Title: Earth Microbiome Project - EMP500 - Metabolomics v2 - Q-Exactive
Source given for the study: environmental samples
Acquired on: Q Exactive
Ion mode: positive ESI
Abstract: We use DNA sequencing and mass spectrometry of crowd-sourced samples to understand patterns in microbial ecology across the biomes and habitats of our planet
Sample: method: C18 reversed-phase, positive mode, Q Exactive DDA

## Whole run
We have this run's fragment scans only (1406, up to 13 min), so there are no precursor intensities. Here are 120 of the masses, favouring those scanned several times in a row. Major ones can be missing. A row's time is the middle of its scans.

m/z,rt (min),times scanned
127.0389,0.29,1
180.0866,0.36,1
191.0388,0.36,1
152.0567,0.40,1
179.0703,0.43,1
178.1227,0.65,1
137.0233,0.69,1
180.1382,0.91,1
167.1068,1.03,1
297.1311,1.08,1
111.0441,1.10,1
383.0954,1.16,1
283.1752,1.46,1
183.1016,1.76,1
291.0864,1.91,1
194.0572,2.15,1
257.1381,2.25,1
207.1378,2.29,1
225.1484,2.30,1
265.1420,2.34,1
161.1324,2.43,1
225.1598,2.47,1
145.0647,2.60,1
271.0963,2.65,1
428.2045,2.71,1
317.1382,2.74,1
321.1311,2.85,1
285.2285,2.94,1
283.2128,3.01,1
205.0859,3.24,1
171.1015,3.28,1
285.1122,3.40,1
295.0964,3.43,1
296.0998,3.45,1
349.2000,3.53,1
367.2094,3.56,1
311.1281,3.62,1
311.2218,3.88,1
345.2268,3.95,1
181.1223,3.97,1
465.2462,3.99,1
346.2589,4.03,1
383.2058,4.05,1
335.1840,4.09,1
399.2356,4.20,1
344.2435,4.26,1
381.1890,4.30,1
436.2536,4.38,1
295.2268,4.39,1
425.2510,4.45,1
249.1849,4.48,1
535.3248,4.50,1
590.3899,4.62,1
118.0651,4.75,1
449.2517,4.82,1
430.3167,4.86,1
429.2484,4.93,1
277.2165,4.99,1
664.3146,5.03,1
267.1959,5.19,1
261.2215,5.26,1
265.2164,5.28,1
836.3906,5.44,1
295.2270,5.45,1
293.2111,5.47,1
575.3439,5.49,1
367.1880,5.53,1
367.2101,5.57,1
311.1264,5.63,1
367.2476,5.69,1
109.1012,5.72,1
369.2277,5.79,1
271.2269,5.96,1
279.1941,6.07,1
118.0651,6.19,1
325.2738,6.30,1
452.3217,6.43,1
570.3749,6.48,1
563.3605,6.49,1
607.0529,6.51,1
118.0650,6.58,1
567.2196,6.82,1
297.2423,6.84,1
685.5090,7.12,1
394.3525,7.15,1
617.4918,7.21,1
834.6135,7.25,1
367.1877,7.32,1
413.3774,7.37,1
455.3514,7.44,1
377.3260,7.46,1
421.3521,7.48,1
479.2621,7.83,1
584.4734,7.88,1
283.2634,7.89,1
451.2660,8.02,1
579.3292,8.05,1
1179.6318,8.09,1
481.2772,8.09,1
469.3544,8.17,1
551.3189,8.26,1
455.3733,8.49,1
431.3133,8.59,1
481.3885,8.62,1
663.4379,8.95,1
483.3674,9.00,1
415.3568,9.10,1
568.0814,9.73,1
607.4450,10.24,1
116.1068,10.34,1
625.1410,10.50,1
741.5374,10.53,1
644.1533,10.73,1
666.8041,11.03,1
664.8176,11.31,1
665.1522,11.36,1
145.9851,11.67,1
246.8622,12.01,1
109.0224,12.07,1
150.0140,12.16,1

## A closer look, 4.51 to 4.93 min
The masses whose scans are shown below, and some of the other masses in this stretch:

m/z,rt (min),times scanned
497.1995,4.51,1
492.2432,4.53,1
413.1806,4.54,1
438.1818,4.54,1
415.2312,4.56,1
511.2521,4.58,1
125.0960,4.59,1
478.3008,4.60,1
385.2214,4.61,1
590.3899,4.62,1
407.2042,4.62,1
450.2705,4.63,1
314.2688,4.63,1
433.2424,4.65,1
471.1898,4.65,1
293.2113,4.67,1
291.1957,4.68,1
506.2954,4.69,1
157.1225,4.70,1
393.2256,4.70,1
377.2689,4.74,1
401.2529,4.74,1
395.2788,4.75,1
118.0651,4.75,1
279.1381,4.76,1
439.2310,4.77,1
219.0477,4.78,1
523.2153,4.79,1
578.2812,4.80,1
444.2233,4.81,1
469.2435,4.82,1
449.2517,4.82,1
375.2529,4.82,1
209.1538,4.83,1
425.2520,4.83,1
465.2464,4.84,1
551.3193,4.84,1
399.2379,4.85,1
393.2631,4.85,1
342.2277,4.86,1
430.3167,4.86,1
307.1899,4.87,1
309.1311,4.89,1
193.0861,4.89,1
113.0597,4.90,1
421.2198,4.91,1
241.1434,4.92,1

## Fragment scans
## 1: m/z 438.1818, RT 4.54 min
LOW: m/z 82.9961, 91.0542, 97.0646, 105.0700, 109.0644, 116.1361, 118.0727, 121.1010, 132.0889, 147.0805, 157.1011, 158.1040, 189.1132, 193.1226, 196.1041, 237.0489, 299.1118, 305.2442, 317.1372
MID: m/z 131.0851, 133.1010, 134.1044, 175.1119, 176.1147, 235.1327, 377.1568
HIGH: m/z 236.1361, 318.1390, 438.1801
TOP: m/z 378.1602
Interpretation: The ion is C20H30NaO9+. What was isolated is the M+1 isotope of that ion.

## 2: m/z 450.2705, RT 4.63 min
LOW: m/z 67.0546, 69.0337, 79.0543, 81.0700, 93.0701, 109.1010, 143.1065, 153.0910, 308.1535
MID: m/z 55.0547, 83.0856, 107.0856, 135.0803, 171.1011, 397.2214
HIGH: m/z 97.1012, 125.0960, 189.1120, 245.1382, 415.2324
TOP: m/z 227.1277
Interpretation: Best ion formula, uncertain: C21H40NO9+.
Assigned peaks: 55.0547 C4H7+; 67.0546 C5H7+; 83.0856 C6H11+; 97.1012 C7H13+; 107.0856 C8H11+; 125.0960 C8H13O+; 135.0803 C9H11O+; 143.1065 C8H15O2+; 153.0910 C9H13O2+; 171.1011 C9H15O3+; 189.1120 C9H17O4+; 227.1277 C12H19O4+; 245.1382 C12H21O5+; 397.2214 C21H33O7+; 415.2324 C21H35O8+

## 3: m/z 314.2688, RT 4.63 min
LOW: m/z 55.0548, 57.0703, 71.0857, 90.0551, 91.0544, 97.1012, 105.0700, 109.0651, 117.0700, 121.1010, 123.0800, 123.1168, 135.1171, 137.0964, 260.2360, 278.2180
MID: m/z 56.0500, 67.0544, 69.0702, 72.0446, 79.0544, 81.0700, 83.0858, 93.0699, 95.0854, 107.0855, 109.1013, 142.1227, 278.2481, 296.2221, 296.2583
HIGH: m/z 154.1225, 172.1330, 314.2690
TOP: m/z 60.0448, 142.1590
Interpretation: The ion is C18H36NO3+.
Assigned peaks: 56.0500 C3H6N+; 60.0448 C2H6NO+; 67.0544 C5H7+; 69.0702 C5H9+; 72.0446 C3H6NO+; 79.0544 C6H7+; 81.0700 C6H9+; 83.0858 C6H11+; 93.0699 C7H9+; 95.0854 C7H11+; 105.0700 C8H9+; 107.0855 C8H11+; 109.1013 C8H13+; 121.1010 C9H13+; 135.1171 C10H15+; 142.1227 C8H16NO+; 142.1590 C9H20N+; 154.1225 C9H16NO+; 172.1330 C9H18NO2+; 278.2481 C18H32NO+; 296.2583 C18H34NO2+; 314.2690 C18H36NO3+ precursor

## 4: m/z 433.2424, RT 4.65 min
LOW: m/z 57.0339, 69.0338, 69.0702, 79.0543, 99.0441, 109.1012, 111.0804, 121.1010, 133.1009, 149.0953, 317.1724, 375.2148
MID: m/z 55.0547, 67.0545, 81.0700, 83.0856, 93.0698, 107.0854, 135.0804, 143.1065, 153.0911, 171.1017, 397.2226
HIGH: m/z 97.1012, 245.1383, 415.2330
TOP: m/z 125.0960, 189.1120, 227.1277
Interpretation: Best ion formula, uncertain: C21H37O9+.
Assigned peaks: 55.0547 C4H7+; 67.0545 C5H7+; 69.0338 C4H5O+; 79.0543 C6H7+; 81.0700 C6H9+; 83.0856 C6H11+; 93.0698 C7H9+; 97.1012 C7H13+; 107.0854 C8H11+; 125.0960 C8H13O+; 135.0804 C9H11O+; 143.1065 C8H15O2+; 153.0911 C9H13O2+; 171.1017 C9H15O3+; 189.1120 C9H17O4+; 227.1277 C12H19O4+; 245.1383 C12H21O5+; 397.2226 C21H33O7+; 415.2330 C21H35O8+

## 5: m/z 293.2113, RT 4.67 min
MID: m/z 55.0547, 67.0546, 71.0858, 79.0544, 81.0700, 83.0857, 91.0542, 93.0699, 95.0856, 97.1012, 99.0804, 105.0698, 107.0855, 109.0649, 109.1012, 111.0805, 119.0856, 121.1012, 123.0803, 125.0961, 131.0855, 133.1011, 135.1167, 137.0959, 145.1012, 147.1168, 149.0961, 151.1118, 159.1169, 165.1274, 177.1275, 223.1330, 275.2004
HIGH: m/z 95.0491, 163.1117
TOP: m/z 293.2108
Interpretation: The ion is C18H29O3+.
Assigned peaks: 55.0547 C4H7+; 67.0546 C5H7+; 71.0858 C5H11+; 79.0544 C6H7+; 81.0700 C6H9+; 83.0857 C6H11+; 91.0542 C7H7+; 93.0699 C7H9+; 95.0491 C6H7O+; 95.0856 C7H11+; 97.1012 C7H13+; 99.0804 C6H11O+; 105.0698 C8H9+; 107.0855 C8H11+; 109.0649 C7H9O+; 109.1012 C8H13+; 111.0805 C7H11O+; 119.0856 C9H11+; 121.1012 C9H13+; 123.0803 C8H11O+; 125.0961 C8H13O+; 131.0855 C10H11+; 133.1011 C10H13+; 135.1167 C10H15+; 137.0959 C9H13O+; 145.1012 C11H13+; 147.1168 C11H15+; 149.0961 C10H13O+; 151.1118 C10H15O+; 159.1169 C12H15+; 163.1117 C11H15O+; 165.1274 C11H17O+; 177.1275 C12H17O+; 223.1330 C13H19O3+; 275.2004 C18H27O2+; 293.2108 C18H29O3+ precursor

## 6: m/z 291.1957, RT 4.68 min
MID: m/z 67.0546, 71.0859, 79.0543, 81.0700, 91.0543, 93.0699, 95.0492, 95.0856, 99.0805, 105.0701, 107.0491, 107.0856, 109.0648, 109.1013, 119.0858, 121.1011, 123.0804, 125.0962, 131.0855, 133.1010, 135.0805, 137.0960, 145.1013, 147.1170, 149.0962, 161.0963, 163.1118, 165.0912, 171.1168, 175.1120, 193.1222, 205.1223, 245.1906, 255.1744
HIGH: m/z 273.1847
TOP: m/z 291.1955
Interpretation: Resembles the [M+H-H2O]+ spectrum of FA 18:4;O (m/z 275.2006); the precursor differs by +O. Ion formula C18H27O3+. Treat the relationship as a lead only.
Assigned peaks: 67.0546 C5H7+; 79.0543 C6H7+; 81.0700 C6H9+; 91.0543 C7H7+; 93.0699 C7H9+; 95.0492 C6H7O+; 95.0856 C7H11+; 99.0805 C6H11O+; 105.0701 C8H9+; 107.0491 C7H7O+; 107.0856 C8H11+; 109.0648 C7H9O+; 109.1013 C8H13+; 119.0858 C9H11+; 121.1011 C9H13+; 123.0804 C8H11O+; 125.0962 C8H13O+; 131.0855 C10H11+; 133.1010 C10H13+; 135.0805 C9H11O+; 137.0960 C9H13O+; 145.1013 C11H13+; 147.1170 C11H15+; 149.0962 C10H13O+; 161.0963 C11H13O+; 163.1118 C11H15O+; 165.0912 C10H13O2+; 171.1168 C13H15+; 175.1120 C12H15O+; 245.1906 C17H25O+; 273.1847 C18H25O2+; 291.1955 C18H27O3+ precursor

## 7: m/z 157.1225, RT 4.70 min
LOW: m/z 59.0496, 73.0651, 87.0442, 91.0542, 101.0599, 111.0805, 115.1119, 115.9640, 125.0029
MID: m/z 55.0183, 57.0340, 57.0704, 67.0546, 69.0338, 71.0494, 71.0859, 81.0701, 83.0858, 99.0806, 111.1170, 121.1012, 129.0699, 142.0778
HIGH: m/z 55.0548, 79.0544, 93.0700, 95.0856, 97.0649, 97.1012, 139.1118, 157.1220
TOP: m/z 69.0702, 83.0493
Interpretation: C9H17O2+; most likely C9H16O2 as [M+H]+. No structure assigned. Class: Lactones.
Assigned peaks: 55.0183 C3H3O+; 55.0548 C4H7+; 57.0340 C3H5O+; 57.0704 C4H9+; 67.0546 C5H7+; 69.0338 C4H5O+; 69.0702 C5H9+; 71.0494 C4H7O+; 71.0859 C5H11+; 73.0651 C4H9O+; 79.0544 C6H7+; 81.0701 C6H9+; 83.0493 C5H7O+; 83.0858 C6H11+; 93.0700 C7H9+; 95.0856 C7H11+; 97.0649 C6H9O+; 97.1012 C7H13+; 99.0806 C6H11O+; 101.0599 C5H9O2+; 111.0805 C7H11O+; 111.1170 C8H15+; 121.1012 C9H13+; 139.1118 C9H15O+; 157.1220 C9H17O2+ precursor
Ranked candidates for C9H16O2 [M+H]+: Hept-trans-2-en-1-yl acetate, CCCCC=CCOC(C)=O 0.07; hex-2-en-1-yl propanoate, CCCC=CCOC(=O)CC 0.06; Delta-nonalactone, CCCCC1CCCC(=O)O1 0.04; Allyl hexanoate, C=CCOC(=O)CCCCC 0.03; other 0.80

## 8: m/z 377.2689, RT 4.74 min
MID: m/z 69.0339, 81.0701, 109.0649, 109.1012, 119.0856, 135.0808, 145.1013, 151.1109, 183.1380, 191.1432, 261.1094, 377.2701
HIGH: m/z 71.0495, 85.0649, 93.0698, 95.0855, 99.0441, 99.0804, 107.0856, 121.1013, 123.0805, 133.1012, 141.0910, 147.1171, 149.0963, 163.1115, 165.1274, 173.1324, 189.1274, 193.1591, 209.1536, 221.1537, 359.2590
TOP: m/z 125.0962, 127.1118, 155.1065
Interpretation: The ion is C23H37O4+. Another ion of the same compound would help confirm this.
Assigned peaks: 69.0339 C4H5O+; 71.0495 C4H7O+; 81.0701 C6H9+; 85.0649 C5H9O+; 93.0698 C7H9+; 95.0855 C7H11+; 99.0441 C5H7O2+; 99.0804 C6H11O+; 107.0856 C8H11+; 109.0649 C7H9O+; 109.1012 C8H13+; 119.0856 C9H11+; 121.1013 C9H13+; 123.0805 C8H11O+; 125.0962 C8H13O+; 127.1118 C8H15O+; 133.1012 C10H13+; 135.0808 C9H11O+; 141.0910 C8H13O2+; 145.1013 C11H13+; 147.1171 C11H15+; 149.0963 C10H13O+; 151.1109 C10H15O+; 155.1065 C9H15O2+; 163.1115 C11H15O+; 165.1274 C11H17O+; 173.1324 C13H17+; 183.1380 C11H19O2+; 189.1274 C13H17O+; 191.1432 C13H19O+; 193.1591 C13H21O+; 209.1536 C13H21O2+; 221.1537 C14H21O2+; 359.2590 C23H35O3+; 377.2701 C23H37O4+ precursor

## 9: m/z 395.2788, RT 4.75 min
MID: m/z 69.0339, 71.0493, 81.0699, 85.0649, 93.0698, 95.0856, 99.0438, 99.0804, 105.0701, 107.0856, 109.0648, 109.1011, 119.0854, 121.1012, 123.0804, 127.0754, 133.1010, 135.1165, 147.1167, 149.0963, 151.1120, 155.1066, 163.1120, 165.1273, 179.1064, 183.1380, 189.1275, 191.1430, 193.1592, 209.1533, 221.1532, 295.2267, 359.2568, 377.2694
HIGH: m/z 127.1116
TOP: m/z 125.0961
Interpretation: The ion is C23H39O5+.
Assigned peaks: 69.0339 C4H5O+; 71.0493 C4H7O+; 81.0699 C6H9+; 85.0649 C5H9O+; 93.0698 C7H9+; 95.0856 C7H11+; 99.0438 C5H7O2+; 99.0804 C6H11O+; 105.0701 C8H9+; 107.0856 C8H11+; 109.0648 C7H9O+; 109.1011 C8H13+; 119.0854 C9H11+; 121.1012 C9H13+; 123.0804 C8H11O+; 125.0961 C8H13O+; 127.0754 C7H11O2+; 127.1116 C8H15O+; 133.1010 C10H13+; 135.1165 C10H15+; 147.1167 C11H15+; 149.0963 C10H13O+; 151.1120 C10H15O+; 155.1066 C9H15O2+; 163.1120 C11H15O+; 165.1273 C11H17O+; 179.1064 C11H15O2+; 183.1380 C11H19O2+; 189.1275 C13H17O+; 191.1430 C13H19O+; 193.1592 C13H21O+; 209.1533 C13H21O2+; 221.1532 C14H21O2+; 295.2267 C18H31O3+; 359.2568 C23H35O3+; 377.2694 C23H37O4+

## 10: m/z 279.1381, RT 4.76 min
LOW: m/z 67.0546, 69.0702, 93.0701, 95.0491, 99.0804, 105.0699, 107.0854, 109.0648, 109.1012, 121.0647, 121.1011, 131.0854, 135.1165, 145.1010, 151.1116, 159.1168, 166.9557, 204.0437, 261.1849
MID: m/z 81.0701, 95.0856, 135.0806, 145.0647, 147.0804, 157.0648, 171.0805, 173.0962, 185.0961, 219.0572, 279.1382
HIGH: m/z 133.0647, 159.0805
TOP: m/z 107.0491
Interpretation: The ion is C19H19O2+.
Assigned peaks: 67.0546 C5H7+; 81.0701 C6H9+; 95.0856 C7H11+; 105.0699 C8H9+; 107.0491 C7H7O+; 133.0647 C9H9O+; 135.0806 C9H11O+; 145.0647 C10H9O+; 147.0804 C10H11O+; 157.0648 C11H9O+; 159.0805 C11H11O+; 171.0805 C12H11O+; 173.0962 C12H13O+; 185.0961 C13H13O+; 279.1382 C19H19O2+ precursor

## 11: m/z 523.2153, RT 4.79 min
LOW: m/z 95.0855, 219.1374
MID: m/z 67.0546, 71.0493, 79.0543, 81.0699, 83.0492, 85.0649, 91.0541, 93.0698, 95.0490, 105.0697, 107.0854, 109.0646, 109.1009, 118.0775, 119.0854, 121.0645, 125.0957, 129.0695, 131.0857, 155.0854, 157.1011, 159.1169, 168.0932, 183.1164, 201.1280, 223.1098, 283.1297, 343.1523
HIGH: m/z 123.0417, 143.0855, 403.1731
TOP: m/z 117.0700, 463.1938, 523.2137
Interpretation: C24H36NaO11+; most likely C24H36O11 as [M+Na]+. No structure assigned.
Assigned peaks: 67.0546 C5H7+; 71.0493 C4H7O+; 79.0543 C6H7+; 81.0699 C6H9+; 83.0492 C5H7O+; 85.0649 C5H9O+; 91.0541 C7H7+; 93.0698 C7H9+; 95.0490 C6H7O+; 95.0855 C7H11+; 105.0697 C8H9+; 107.0854 C8H11+; 109.0646 C7H9O+; 109.1009 C8H13+; 117.0700 C9H9+; 119.0854 C9H11+; 121.0645 C8H9O+; 123.0417 C5H8NaO2+; 125.0957 C8H13O+; 129.0695 C10H9+; 131.0857 C10H11+; 143.0855 C11H11+; 155.0854 C12H11+; 157.1011 C12H13+; 159.1169 C12H15+; 183.1164 C14H15+; 201.1280 C14H17O+; 219.1374 C14H19O2+; 223.1098 C14H16NaO+; 283.1297 C16H20NaO3+; 343.1523 C18H24NaO5+; 403.1731 C20H28NaO7+; 463.1938 C22H32NaO9+; 523.2137 C24H36NaO11+ precursor

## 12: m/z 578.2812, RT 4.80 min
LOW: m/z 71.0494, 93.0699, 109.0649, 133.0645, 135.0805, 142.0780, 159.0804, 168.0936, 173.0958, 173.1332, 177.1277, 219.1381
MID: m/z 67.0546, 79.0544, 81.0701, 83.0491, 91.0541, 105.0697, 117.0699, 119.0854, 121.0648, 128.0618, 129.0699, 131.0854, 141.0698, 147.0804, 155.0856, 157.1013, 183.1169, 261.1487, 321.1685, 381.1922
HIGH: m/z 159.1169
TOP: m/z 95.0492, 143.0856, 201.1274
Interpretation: C26H44NO13+; most likely C26H40O13 as [M+NH4]+. No structure assigned.
Assigned peaks: 67.0546 C5H7+; 71.0494 C4H7O+; 79.0544 C6H7+; 81.0701 C6H9+; 83.0491 C5H7O+; 91.0541 C7H7+; 93.0699 C7H9+; 95.0492 C6H7O+; 105.0697 C8H9+; 109.0649 C7H9O+; 117.0699 C9H9+; 119.0854 C9H11+; 121.0648 C8H9O+; 129.0699 C10H9+; 131.0854 C10H11+; 141.0698 C11H9+; 143.0856 C11H11+; 147.0804 C10H11O+; 155.0856 C12H11+; 157.1013 C12H13+; 159.0804 C11H11O+; 159.1169 C12H15+; 173.0958 C12H13O+; 183.1169 C14H15+; 201.1274 C14H17O+; 261.1487 C16H21O3+

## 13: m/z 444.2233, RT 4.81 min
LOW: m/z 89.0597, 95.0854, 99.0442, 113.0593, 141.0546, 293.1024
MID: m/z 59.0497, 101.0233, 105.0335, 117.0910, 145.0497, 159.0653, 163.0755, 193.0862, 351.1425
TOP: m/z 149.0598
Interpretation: C21H34NO9+; most likely C21H30O9 as [M+NH4]+. No structure assigned. Class: Benzene and substituted derivatives.
Assigned peaks: 59.0497 C3H7O+; 101.0233 C4H5O3+; 105.0335 C7H5O+; 117.0910 C6H13O2+; 145.0497 C6H9O4+; 149.0598 C9H9O2+; 159.0653 C7H11O4+; 163.0755 C10H11O2+; 193.0862 C11H13O3+

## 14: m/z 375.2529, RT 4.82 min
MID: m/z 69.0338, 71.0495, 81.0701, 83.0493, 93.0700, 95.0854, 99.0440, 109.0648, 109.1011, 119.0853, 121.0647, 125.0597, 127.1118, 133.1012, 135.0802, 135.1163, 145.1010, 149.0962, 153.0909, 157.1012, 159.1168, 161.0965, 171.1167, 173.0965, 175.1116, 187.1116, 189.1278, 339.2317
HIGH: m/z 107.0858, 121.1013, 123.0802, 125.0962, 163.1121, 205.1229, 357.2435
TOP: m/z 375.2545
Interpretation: The ion is C23H35O4+.
Assigned peaks: 69.0338 C4H5O+; 71.0495 C4H7O+; 81.0701 C6H9+; 83.0493 C5H7O+; 93.0700 C7H9+; 95.0854 C7H11+; 99.0440 C5H7O2+; 107.0858 C8H11+; 109.0648 C7H9O+; 109.1011 C8H13+; 119.0853 C9H11+; 121.0647 C8H9O+; 121.1013 C9H13+; 123.0802 C8H11O+; 125.0597 C7H9O2+; 125.0962 C8H13O+; 127.1118 C8H15O+; 133.1012 C10H13+; 135.0802 C9H11O+; 135.1163 C10H15+; 145.1010 C11H13+; 149.0962 C10H13O+; 153.0909 C9H13O2+; 157.1012 C12H13+; 159.1168 C12H15+; 161.0965 C11H13O+; 163.1121 C11H15O+; 171.1167 C13H15+; 173.0965 C12H13O+; 175.1116 C12H15O+; 187.1116 C13H15O+; 189.1278 C13H17O+; 205.1229 C13H17O2+; 339.2317 C23H31O2+; 357.2435 C23H33O3+; 375.2545 C23H35O4+ precursor

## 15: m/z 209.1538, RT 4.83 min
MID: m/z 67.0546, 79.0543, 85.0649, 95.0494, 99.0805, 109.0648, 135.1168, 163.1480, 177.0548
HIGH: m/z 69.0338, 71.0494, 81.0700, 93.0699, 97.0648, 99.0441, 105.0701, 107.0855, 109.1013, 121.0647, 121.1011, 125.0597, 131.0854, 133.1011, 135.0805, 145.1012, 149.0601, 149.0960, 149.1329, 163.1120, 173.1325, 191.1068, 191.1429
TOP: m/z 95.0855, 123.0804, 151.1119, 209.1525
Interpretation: The ion is C13H21O2+.
Assigned peaks: 67.0546 C5H7+; 69.0338 C4H5O+; 71.0494 C4H7O+; 79.0543 C6H7+; 81.0700 C6H9+; 85.0649 C5H9O+; 93.0699 C7H9+; 95.0494 C6H7O+; 95.0855 C7H11+; 97.0648 C6H9O+; 99.0441 C5H7O2+; 99.0805 C6H11O+; 105.0701 C8H9+; 107.0855 C8H11+; 109.0648 C7H9O+; 109.1013 C8H13+; 121.0647 C8H9O+; 121.1011 C9H13+; 123.0804 C8H11O+; 125.0597 C7H9O2+; 131.0854 C10H11+; 133.1011 C10H13+; 135.0805 C9H11O+; 135.1168 C10H15+; 145.1012 C11H13+; 149.0960 C10H13O+; 149.1329 C11H17+; 151.1119 C10H15O+; 163.1120 C11H15O+; 163.1480 C12H19+; 173.1325 C13H17+; 191.1429 C13H19O+; 209.1525 C13H21O2+ precursor

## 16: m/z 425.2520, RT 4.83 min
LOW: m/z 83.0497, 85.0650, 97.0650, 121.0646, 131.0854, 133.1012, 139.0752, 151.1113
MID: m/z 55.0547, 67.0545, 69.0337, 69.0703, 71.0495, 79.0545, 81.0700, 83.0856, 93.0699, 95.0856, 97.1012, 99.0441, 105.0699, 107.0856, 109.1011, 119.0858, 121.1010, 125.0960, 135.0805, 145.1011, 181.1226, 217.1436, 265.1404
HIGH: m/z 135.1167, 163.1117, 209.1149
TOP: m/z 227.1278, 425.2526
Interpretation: C23H37O7+; most likely C23H36O7 as [M+H]+. No structure assigned.
Assigned peaks: 55.0547 C4H7+; 67.0545 C5H7+; 69.0337 C4H5O+; 69.0703 C5H9+; 71.0495 C4H7O+; 79.0545 C6H7+; 81.0700 C6H9+; 83.0497 C5H7O+; 83.0856 C6H11+; 85.0650 C5H9O+; 93.0699 C7H9+; 95.0856 C7H11+; 97.0650 C6H9O+; 97.1012 C7H13+; 99.0441 C5H7O2+; 105.0699 C8H9+; 107.0856 C8H11+; 109.1011 C8H13+; 119.0858 C9H11+; 121.0646 C8H9O+; 121.1010 C9H13+; 125.0960 C8H13O+; 131.0854 C10H11+; 133.1012 C10H13+; 135.0805 C9H11O+; 135.1167 C10H15+; 139.0752 C8H11O2+; 145.1011 C11H13+; 151.1113 C10H15O+; 163.1117 C11H15O+; 181.1226 C11H17O2+; 217.1436 C11H21O4+; 227.1278 C12H19O4+; 425.2526 C23H37O7+ precursor

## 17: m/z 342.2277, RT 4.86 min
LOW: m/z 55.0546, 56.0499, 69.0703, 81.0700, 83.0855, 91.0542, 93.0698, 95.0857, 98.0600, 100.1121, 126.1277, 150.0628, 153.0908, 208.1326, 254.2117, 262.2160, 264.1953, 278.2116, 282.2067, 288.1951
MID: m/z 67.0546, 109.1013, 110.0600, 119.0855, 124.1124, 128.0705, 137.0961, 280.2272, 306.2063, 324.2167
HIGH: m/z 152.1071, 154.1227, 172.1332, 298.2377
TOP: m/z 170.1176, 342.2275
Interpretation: The ion is C18H32NO5+.
Assigned peaks: 55.0546 C4H7+; 67.0546 C5H7+; 69.0703 C5H9+; 81.0700 C6H9+; 91.0542 C7H7+; 93.0698 C7H9+; 95.0857 C7H11+; 98.0600 C5H8NO+; 100.1121 C6H14N+; 109.1013 C8H13+; 110.0600 C6H8NO+; 119.0855 C9H11+; 124.1124 C8H14N+; 126.1277 C8H16N+; 128.0705 C6H10NO2+; 137.0961 C9H13O+; 152.1071 C9H14NO+; 153.0908 C9H13O2+; 154.1227 C9H16NO+; 170.1176 C9H16NO2+; 172.1332 C9H18NO2+; 208.1326 C12H18NO2+; 254.2117 C15H28NO2+; 262.2160 C17H28NO+; 264.1953 C16H26NO2+; 278.2116 C17H28NO2+; 280.2272 C17H30NO2+; 282.2067 C16H28NO3+; 288.1951 C18H26NO2+; 298.2377 C17H32NO3+; 306.2063 C18H28NO3+; 324.2167 C18H30NO4+; 342.2275 C18H32NO5+ precursor

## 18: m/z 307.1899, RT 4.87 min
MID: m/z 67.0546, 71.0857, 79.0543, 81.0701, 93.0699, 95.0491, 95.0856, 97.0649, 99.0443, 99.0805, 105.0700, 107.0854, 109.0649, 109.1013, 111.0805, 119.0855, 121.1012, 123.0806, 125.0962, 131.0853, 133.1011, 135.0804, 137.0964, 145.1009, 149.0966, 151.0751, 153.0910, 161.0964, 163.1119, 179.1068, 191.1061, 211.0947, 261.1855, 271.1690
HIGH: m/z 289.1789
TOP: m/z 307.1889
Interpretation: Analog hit: FA 18:2;O3 | [M+H-2H2O]+ | delta +13.9793 | +O -H2. That gives C18H27O4+. The formula is firmer than the structure.
Assigned peaks: 67.0546 C5H7+; 79.0543 C6H7+; 81.0701 C6H9+; 93.0699 C7H9+; 95.0491 C6H7O+; 95.0856 C7H11+; 97.0649 C6H9O+; 105.0700 C8H9+; 107.0854 C8H11+; 109.0649 C7H9O+; 109.1013 C8H13+; 111.0805 C7H11O+; 119.0855 C9H11+; 121.1012 C9H13+; 123.0806 C8H11O+; 125.0962 C8H13O+; 131.0853 C10H11+; 133.1011 C10H13+; 135.0804 C9H11O+; 137.0964 C9H13O+; 145.1009 C11H13+; 149.0966 C10H13O+; 151.0751 C9H11O2+; 161.0964 C11H13O+; 163.1119 C11H15O+; 261.1855 C17H25O2+; 271.1690 C18H23O2+; 289.1789 C18H25O3+; 307.1889 C18H27O4+ precursor

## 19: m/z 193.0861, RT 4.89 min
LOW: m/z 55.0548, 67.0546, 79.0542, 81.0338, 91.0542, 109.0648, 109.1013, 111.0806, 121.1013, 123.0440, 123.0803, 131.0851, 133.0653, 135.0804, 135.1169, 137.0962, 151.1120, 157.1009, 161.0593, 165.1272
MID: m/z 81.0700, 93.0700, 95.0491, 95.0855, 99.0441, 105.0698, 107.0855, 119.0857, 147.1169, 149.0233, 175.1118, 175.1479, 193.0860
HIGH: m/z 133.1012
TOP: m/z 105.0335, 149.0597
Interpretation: The ion is C11H13O3+.
Assigned peaks: 67.0546 C5H7+; 81.0700 C6H9+; 93.0700 C7H9+; 95.0491 C6H7O+; 95.0855 C7H11+; 99.0441 C5H7O2+; 105.0335 C7H5O+; 105.0698 C8H9+; 107.0855 C8H11+; 119.0857 C9H11+; 135.0804 C9H11O+; 149.0233 C8H5O3+; 149.0597 C9H9O2+; 193.0860 C11H13O3+ precursor

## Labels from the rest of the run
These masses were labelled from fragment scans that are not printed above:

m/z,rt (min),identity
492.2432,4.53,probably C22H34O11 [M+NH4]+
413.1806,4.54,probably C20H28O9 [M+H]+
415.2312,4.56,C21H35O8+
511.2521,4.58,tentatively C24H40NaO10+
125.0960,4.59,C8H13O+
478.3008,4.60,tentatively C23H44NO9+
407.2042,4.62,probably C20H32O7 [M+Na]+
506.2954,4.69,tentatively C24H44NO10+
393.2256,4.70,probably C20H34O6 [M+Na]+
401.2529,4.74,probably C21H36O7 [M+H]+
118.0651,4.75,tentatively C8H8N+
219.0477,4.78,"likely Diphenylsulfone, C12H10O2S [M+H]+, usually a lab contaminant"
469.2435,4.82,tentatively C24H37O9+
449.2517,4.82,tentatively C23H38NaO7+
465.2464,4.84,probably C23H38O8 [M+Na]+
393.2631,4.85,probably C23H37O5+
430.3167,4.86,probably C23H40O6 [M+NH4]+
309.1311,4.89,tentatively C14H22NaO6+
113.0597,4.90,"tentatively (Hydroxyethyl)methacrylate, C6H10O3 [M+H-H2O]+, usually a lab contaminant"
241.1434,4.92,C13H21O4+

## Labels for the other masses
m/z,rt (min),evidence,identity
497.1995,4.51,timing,probably [M+Na]+ of the molecule that gives 492.2432 (C22H34O11)
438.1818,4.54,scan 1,perhaps an isotope peak of C20H30NaO9+
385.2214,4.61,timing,probably [M+H]+ of the molecule that gives 407.2042 (C20H32O7)
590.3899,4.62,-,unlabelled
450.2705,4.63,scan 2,tentatively C21H40NO9+
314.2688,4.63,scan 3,C18H36NO3+
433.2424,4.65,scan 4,tentatively C21H37O9+
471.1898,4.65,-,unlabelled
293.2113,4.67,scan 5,C18H29O3+
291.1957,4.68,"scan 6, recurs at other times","C18H27O3+ (perhaps background, or a peak's tail)"
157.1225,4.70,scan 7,probably C9H16O2 [M+H]+
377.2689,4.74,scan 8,probably C23H37O4+
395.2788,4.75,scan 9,C23H39O5+
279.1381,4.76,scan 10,C19H19O2+
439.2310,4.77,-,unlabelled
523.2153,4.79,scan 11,probably C24H36O11 [M+Na]+
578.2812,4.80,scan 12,probably C26H40O13 [M+NH4]+
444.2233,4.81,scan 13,probably C21H30O9 [M+NH4]+
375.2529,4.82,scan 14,C23H35O4+
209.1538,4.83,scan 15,C13H21O2+
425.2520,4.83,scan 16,probably C23H36O7 [M+H]+
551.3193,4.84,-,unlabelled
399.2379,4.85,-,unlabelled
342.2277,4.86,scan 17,C18H32NO5+
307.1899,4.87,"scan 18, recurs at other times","C18H27O4+ (perhaps background, or a peak's tail)"
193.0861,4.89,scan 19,C11H13O3+
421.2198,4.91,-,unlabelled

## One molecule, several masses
- At 4.53 min, 2 masses probably come from one molecule, C22H34O11: 492.2432 [M+NH4]+ and 497.1995 [M+Na]+.
- At 4.62 min, 2 masses probably come from one molecule, C20H32O7: 407.2042 [M+Na]+ and 385.2214 [M+H]+.